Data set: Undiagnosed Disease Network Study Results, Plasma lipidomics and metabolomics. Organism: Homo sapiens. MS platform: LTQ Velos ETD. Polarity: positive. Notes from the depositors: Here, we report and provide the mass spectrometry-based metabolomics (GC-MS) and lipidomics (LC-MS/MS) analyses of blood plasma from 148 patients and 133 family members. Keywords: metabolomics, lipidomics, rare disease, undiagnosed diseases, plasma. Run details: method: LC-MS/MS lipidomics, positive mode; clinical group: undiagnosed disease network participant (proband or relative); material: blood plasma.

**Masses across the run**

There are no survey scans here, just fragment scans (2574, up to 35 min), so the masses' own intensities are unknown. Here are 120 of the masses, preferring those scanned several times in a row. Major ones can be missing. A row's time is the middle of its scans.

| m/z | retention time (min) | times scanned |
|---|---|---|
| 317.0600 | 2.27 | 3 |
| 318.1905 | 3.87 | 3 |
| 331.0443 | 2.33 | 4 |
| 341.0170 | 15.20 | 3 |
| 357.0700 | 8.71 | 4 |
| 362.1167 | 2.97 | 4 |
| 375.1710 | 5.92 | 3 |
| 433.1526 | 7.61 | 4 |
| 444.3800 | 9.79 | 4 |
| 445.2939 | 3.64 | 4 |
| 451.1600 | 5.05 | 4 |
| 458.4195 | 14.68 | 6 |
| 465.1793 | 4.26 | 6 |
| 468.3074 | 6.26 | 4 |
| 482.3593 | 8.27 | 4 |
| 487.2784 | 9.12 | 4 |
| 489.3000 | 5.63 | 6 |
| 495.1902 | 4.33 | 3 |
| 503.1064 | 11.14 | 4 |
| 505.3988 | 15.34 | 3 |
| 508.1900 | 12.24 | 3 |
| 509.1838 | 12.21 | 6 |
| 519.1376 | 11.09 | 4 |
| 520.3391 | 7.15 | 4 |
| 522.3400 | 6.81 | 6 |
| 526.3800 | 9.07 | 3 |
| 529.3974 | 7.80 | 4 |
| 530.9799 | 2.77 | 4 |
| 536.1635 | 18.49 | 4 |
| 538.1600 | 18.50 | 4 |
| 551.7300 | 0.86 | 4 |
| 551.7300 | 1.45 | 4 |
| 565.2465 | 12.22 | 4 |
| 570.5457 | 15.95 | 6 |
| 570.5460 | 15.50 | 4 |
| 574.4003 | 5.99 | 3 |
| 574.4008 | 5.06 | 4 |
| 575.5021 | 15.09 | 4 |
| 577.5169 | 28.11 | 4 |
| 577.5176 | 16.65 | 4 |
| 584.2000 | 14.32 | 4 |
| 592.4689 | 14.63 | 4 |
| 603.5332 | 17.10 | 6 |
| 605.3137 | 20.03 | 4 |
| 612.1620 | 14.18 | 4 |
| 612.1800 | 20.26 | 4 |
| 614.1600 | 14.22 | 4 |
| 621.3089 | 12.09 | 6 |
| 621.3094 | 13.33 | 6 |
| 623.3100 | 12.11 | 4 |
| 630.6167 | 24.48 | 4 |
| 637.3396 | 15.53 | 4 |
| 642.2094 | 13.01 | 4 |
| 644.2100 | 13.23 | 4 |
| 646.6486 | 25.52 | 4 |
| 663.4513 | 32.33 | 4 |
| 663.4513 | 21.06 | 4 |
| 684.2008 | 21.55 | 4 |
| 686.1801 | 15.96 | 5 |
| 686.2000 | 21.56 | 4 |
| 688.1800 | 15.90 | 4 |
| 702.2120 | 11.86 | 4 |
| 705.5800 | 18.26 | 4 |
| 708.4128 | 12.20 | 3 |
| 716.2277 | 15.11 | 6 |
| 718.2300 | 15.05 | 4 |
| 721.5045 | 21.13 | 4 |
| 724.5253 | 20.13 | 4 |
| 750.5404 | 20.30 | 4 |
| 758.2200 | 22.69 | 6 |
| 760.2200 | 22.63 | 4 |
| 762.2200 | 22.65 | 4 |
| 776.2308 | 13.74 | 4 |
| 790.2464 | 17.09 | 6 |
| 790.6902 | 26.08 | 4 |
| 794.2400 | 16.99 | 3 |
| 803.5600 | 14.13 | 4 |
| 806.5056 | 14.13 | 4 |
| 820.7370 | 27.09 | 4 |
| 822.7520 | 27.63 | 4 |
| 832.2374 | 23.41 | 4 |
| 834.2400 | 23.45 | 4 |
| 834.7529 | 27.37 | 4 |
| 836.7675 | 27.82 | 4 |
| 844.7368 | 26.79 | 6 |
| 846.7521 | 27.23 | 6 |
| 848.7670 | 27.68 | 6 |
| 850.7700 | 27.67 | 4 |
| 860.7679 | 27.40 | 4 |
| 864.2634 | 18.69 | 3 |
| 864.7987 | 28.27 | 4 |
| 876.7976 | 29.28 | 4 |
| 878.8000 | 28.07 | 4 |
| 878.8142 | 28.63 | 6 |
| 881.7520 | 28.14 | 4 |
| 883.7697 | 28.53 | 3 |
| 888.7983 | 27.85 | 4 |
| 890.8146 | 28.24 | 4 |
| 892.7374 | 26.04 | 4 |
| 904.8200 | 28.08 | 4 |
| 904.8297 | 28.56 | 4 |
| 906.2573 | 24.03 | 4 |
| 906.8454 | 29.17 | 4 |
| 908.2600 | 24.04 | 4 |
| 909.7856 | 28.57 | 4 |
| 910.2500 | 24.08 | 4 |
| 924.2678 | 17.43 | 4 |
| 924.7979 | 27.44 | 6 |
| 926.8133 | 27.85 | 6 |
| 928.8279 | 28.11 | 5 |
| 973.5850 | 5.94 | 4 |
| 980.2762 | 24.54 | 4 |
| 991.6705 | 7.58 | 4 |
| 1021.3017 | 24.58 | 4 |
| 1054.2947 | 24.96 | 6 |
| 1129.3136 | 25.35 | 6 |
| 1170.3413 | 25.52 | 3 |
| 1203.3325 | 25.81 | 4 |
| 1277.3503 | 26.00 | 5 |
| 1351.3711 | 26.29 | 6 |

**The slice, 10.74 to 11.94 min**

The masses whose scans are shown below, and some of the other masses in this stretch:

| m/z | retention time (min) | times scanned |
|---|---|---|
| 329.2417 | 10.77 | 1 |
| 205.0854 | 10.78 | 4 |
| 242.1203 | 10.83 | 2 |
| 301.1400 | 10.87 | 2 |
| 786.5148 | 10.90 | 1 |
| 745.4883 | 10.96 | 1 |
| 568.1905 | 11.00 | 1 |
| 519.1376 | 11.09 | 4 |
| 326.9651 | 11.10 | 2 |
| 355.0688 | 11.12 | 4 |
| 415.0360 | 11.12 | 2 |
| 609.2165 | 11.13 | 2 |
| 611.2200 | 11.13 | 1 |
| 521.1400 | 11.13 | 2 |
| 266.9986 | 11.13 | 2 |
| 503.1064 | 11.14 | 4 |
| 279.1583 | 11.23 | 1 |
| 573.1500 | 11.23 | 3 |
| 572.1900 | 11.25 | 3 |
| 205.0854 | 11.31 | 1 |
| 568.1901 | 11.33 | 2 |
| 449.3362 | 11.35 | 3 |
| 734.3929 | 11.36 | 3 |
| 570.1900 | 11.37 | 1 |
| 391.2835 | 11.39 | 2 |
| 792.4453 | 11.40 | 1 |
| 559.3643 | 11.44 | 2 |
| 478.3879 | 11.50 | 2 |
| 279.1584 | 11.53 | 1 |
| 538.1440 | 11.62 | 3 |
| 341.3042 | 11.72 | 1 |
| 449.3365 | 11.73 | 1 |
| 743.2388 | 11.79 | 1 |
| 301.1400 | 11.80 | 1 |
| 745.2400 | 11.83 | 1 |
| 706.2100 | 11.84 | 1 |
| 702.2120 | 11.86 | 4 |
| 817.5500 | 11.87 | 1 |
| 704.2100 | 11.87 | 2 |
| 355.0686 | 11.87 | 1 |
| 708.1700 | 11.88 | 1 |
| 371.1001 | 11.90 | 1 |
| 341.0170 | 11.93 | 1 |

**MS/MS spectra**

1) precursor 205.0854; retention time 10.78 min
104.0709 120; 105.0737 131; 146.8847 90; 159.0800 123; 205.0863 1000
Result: Precursor loses CH2O2 to 159.0800. Ion C12H13O3+, likely [M+H]+ of C12H12O3; structure open.

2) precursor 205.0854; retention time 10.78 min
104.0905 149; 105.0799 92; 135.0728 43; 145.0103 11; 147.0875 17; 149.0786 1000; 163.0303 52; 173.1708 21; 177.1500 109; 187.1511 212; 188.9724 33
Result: Ion formula probably C12H13O3+. This scan alone may not settle the call. Much of the strong signal is not assigned to this ion.

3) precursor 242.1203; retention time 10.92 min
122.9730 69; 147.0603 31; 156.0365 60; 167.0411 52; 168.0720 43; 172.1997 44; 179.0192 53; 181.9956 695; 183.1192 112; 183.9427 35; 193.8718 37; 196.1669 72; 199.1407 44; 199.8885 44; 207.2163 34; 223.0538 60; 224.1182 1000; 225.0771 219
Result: Ion formula probably C12H20NO2S+. This scan alone may not settle the call. Much of the strong signal is not assigned to this ion.

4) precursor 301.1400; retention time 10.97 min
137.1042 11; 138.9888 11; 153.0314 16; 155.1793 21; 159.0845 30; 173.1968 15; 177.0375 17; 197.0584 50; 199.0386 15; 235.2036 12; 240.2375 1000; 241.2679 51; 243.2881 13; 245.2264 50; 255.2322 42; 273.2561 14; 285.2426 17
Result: Ion formula probably C16H22NaO4+. This scan alone may not settle the call.

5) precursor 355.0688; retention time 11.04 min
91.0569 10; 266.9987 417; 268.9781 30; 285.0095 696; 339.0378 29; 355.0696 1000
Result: Reads as siloxane background ion. Confidence 0.95.

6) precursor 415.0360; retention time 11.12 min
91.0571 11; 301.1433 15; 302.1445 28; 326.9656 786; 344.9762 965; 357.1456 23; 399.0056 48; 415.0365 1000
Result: Reads as inorganic or metal-containing ion. Confidence 0.80.

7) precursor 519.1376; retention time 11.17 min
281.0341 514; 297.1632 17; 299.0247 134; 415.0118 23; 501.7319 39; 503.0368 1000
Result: Reads as siloxane background ion. This scan alone may not settle the call. Confidence 0.93.

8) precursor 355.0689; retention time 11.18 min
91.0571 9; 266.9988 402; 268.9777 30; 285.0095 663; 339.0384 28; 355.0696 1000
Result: Reads as siloxane background ion. Confidence 0.95.

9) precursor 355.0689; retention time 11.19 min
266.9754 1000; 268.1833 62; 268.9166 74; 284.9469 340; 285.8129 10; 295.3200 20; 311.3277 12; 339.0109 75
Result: Reads as inorganic or metal-containing ion. Confidence 0.65.

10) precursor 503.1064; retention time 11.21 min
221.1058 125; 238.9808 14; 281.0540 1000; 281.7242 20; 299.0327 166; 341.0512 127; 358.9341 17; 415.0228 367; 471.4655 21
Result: Ion formula probably C19H22Cl2N8NaO3+. This scan alone may not settle the call. Confidence 0.68.

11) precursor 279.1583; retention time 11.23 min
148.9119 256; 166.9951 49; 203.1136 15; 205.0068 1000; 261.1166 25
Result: Ion formula probably C16H23O4+. Much of the strong signal is not assigned to this ion.

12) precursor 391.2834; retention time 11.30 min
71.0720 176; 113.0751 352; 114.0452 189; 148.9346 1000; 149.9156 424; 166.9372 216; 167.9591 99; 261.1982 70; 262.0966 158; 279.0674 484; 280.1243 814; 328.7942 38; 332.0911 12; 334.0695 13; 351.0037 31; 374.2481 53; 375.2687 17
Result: Ion formula probably C24H39O4+. This scan alone may not settle the call. Much of the strong signal is not assigned to this ion.

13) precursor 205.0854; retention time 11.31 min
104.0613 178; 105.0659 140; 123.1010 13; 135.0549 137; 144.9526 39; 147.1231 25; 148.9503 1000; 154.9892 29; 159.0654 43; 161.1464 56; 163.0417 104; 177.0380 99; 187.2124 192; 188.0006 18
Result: Ion formula probably C12H13O3+. This scan alone may not settle the call. Much of the strong signal is not assigned to this ion.

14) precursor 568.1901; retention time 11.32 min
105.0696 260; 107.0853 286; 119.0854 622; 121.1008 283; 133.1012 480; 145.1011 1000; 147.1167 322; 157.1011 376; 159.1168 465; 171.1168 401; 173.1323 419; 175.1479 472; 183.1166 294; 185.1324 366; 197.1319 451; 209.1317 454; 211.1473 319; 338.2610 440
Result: Small ions: 173.1323 C13H17+, 159.1168 C12H15+, 145.1011 C11H13+, 133.1012 C10H13+, 119.0854 C9H11+.

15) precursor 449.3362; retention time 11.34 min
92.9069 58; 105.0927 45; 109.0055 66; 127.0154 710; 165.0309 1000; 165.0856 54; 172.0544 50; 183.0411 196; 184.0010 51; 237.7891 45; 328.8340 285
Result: Ion formula probably C26H45N2O4+. This scan alone may not settle the call.

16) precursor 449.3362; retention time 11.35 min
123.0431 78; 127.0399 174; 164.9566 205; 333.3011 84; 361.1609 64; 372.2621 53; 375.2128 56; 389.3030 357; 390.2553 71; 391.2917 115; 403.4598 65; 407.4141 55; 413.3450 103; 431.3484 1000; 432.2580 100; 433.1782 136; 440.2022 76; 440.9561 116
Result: Ion formula probably C26H45N2O4+. This scan alone may not settle the call. Much of the strong signal is not assigned to this ion.

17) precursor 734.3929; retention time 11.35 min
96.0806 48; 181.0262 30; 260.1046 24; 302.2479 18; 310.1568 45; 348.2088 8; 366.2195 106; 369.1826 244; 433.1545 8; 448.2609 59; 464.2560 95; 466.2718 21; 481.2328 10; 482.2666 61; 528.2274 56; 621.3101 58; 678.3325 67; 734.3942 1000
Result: Precursor loses C4H8 to 678.3325. Small ions: 96.0806 C6H10N+. Formula candidates: C39H62NO8P2+, score 0.17.

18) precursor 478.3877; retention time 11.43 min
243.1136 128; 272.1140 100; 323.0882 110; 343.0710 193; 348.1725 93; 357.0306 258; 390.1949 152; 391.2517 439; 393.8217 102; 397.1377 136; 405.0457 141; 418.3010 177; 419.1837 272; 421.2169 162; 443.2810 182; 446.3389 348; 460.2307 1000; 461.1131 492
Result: Ion formula probably C29H52NO4+. Much of the strong signal is not assigned to this ion.

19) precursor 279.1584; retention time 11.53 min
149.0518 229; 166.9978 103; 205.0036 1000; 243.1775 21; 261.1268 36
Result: Ion formula probably C16H23O4+. Much of the strong signal is not assigned to this ion.

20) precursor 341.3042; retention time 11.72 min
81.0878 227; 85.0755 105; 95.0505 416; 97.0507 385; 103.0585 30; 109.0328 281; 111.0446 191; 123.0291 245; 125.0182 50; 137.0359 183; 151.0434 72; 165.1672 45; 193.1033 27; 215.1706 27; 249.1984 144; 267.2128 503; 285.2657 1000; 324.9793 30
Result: Ion formula probably C21H41O3+. This scan alone may not settle the call. Much of the strong signal is not assigned to this ion.

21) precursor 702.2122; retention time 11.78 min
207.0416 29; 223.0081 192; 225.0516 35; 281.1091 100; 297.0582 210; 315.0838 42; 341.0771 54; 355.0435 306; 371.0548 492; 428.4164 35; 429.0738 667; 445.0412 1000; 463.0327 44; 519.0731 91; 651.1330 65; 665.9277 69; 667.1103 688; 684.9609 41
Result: Reads as siloxane background ion. This scan alone may not settle the call. Confidence 0.93.

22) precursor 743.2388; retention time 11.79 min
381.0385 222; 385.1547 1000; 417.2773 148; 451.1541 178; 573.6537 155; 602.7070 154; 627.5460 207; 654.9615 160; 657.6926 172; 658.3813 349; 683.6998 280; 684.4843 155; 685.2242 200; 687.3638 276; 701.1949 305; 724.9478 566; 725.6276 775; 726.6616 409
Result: Precursor loses C3H6 to 701.1949. Ion formula probably C33H43O19+. This scan alone may not settle the call. Much of the strong signal is not assigned to this ion.

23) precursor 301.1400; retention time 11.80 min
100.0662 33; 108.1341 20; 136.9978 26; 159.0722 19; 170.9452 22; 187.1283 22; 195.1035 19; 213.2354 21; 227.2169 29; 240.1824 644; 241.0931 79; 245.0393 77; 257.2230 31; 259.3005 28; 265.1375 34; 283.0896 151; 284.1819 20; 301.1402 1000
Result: Composition C16H22NaO4+; not identified further. This scan alone may not settle the call.

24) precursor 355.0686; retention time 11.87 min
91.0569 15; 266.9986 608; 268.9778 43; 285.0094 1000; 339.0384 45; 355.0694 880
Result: Reads as siloxane background ion. Confidence 0.95.

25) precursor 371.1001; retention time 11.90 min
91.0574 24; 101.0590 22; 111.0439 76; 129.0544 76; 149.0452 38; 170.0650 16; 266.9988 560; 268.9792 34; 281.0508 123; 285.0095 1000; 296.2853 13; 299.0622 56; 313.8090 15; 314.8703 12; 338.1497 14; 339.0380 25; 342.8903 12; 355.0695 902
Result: Small ions: 129.0544 C6H9O3+, 111.0439 C6H7O2+.

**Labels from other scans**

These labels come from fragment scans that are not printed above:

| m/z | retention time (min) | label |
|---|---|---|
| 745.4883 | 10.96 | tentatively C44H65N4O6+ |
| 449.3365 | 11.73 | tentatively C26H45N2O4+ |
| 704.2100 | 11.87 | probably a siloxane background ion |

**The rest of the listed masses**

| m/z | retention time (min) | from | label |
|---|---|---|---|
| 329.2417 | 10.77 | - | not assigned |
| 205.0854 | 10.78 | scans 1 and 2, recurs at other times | probably C12H12O3 [M+H]+ (perhaps background, or a peak's tail) |
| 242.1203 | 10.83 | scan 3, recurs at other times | tentatively C12H20NO2S+ (the spectrum may be mixed) (perhaps background, or a peak's tail) |
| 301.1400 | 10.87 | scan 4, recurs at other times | tentatively C16H22NaO4+ (perhaps background, or a peak's tail) |
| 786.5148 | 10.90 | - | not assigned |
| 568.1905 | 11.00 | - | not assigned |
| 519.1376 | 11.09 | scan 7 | probably a siloxane background ion |
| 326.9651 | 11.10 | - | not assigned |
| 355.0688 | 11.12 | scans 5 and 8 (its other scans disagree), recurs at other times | probably a siloxane background ion (perhaps background, or a peak's tail) |
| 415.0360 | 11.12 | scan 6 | probably an inorganic or metal-containing ion |
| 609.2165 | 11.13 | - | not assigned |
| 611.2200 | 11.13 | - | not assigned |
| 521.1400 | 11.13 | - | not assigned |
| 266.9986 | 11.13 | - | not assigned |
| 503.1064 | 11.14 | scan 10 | tentatively C19H22Cl2N8NaO3+ |
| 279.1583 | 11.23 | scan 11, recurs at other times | tentatively C16H23O4+ (the spectrum may be mixed) (perhaps background, or a peak's tail) |
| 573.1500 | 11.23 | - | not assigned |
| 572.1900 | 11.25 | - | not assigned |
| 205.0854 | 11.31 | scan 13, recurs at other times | tentatively C12H13O3+ (the spectrum may be mixed) (perhaps background, or a peak's tail) |
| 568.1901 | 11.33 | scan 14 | not assigned |
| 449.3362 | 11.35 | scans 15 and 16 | tentatively C26H45N2O4+ |
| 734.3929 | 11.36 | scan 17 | not assigned |
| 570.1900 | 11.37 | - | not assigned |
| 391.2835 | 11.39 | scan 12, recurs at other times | tentatively C24H39O4+ (the spectrum may be mixed) (perhaps background, or a peak's tail) |
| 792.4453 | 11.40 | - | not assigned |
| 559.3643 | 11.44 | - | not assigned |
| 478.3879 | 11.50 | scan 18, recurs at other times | tentatively C29H52NO4+ (the spectrum may be mixed) (perhaps background, or a peak's tail) |
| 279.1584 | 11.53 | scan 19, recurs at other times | tentatively C16H23O4+ (the spectrum may be mixed) (perhaps background, or a peak's tail) |
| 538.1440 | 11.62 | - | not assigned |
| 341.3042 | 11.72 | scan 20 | tentatively C21H41O3+ (the spectrum may be mixed) |
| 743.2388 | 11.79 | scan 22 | tentatively C33H43O19+ (the spectrum may be mixed) |
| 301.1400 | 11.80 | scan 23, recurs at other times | probably C16H22NaO4+ (perhaps background, or a peak's tail) |
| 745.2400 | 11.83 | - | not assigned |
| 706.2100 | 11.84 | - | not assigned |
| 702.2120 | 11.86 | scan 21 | probably a siloxane background ion |
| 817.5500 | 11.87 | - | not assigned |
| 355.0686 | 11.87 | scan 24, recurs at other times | probably a siloxane background ion (perhaps background, or a peak's tail) |
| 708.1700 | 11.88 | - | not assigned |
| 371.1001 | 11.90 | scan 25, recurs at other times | not assigned (perhaps background, or a peak's tail) |
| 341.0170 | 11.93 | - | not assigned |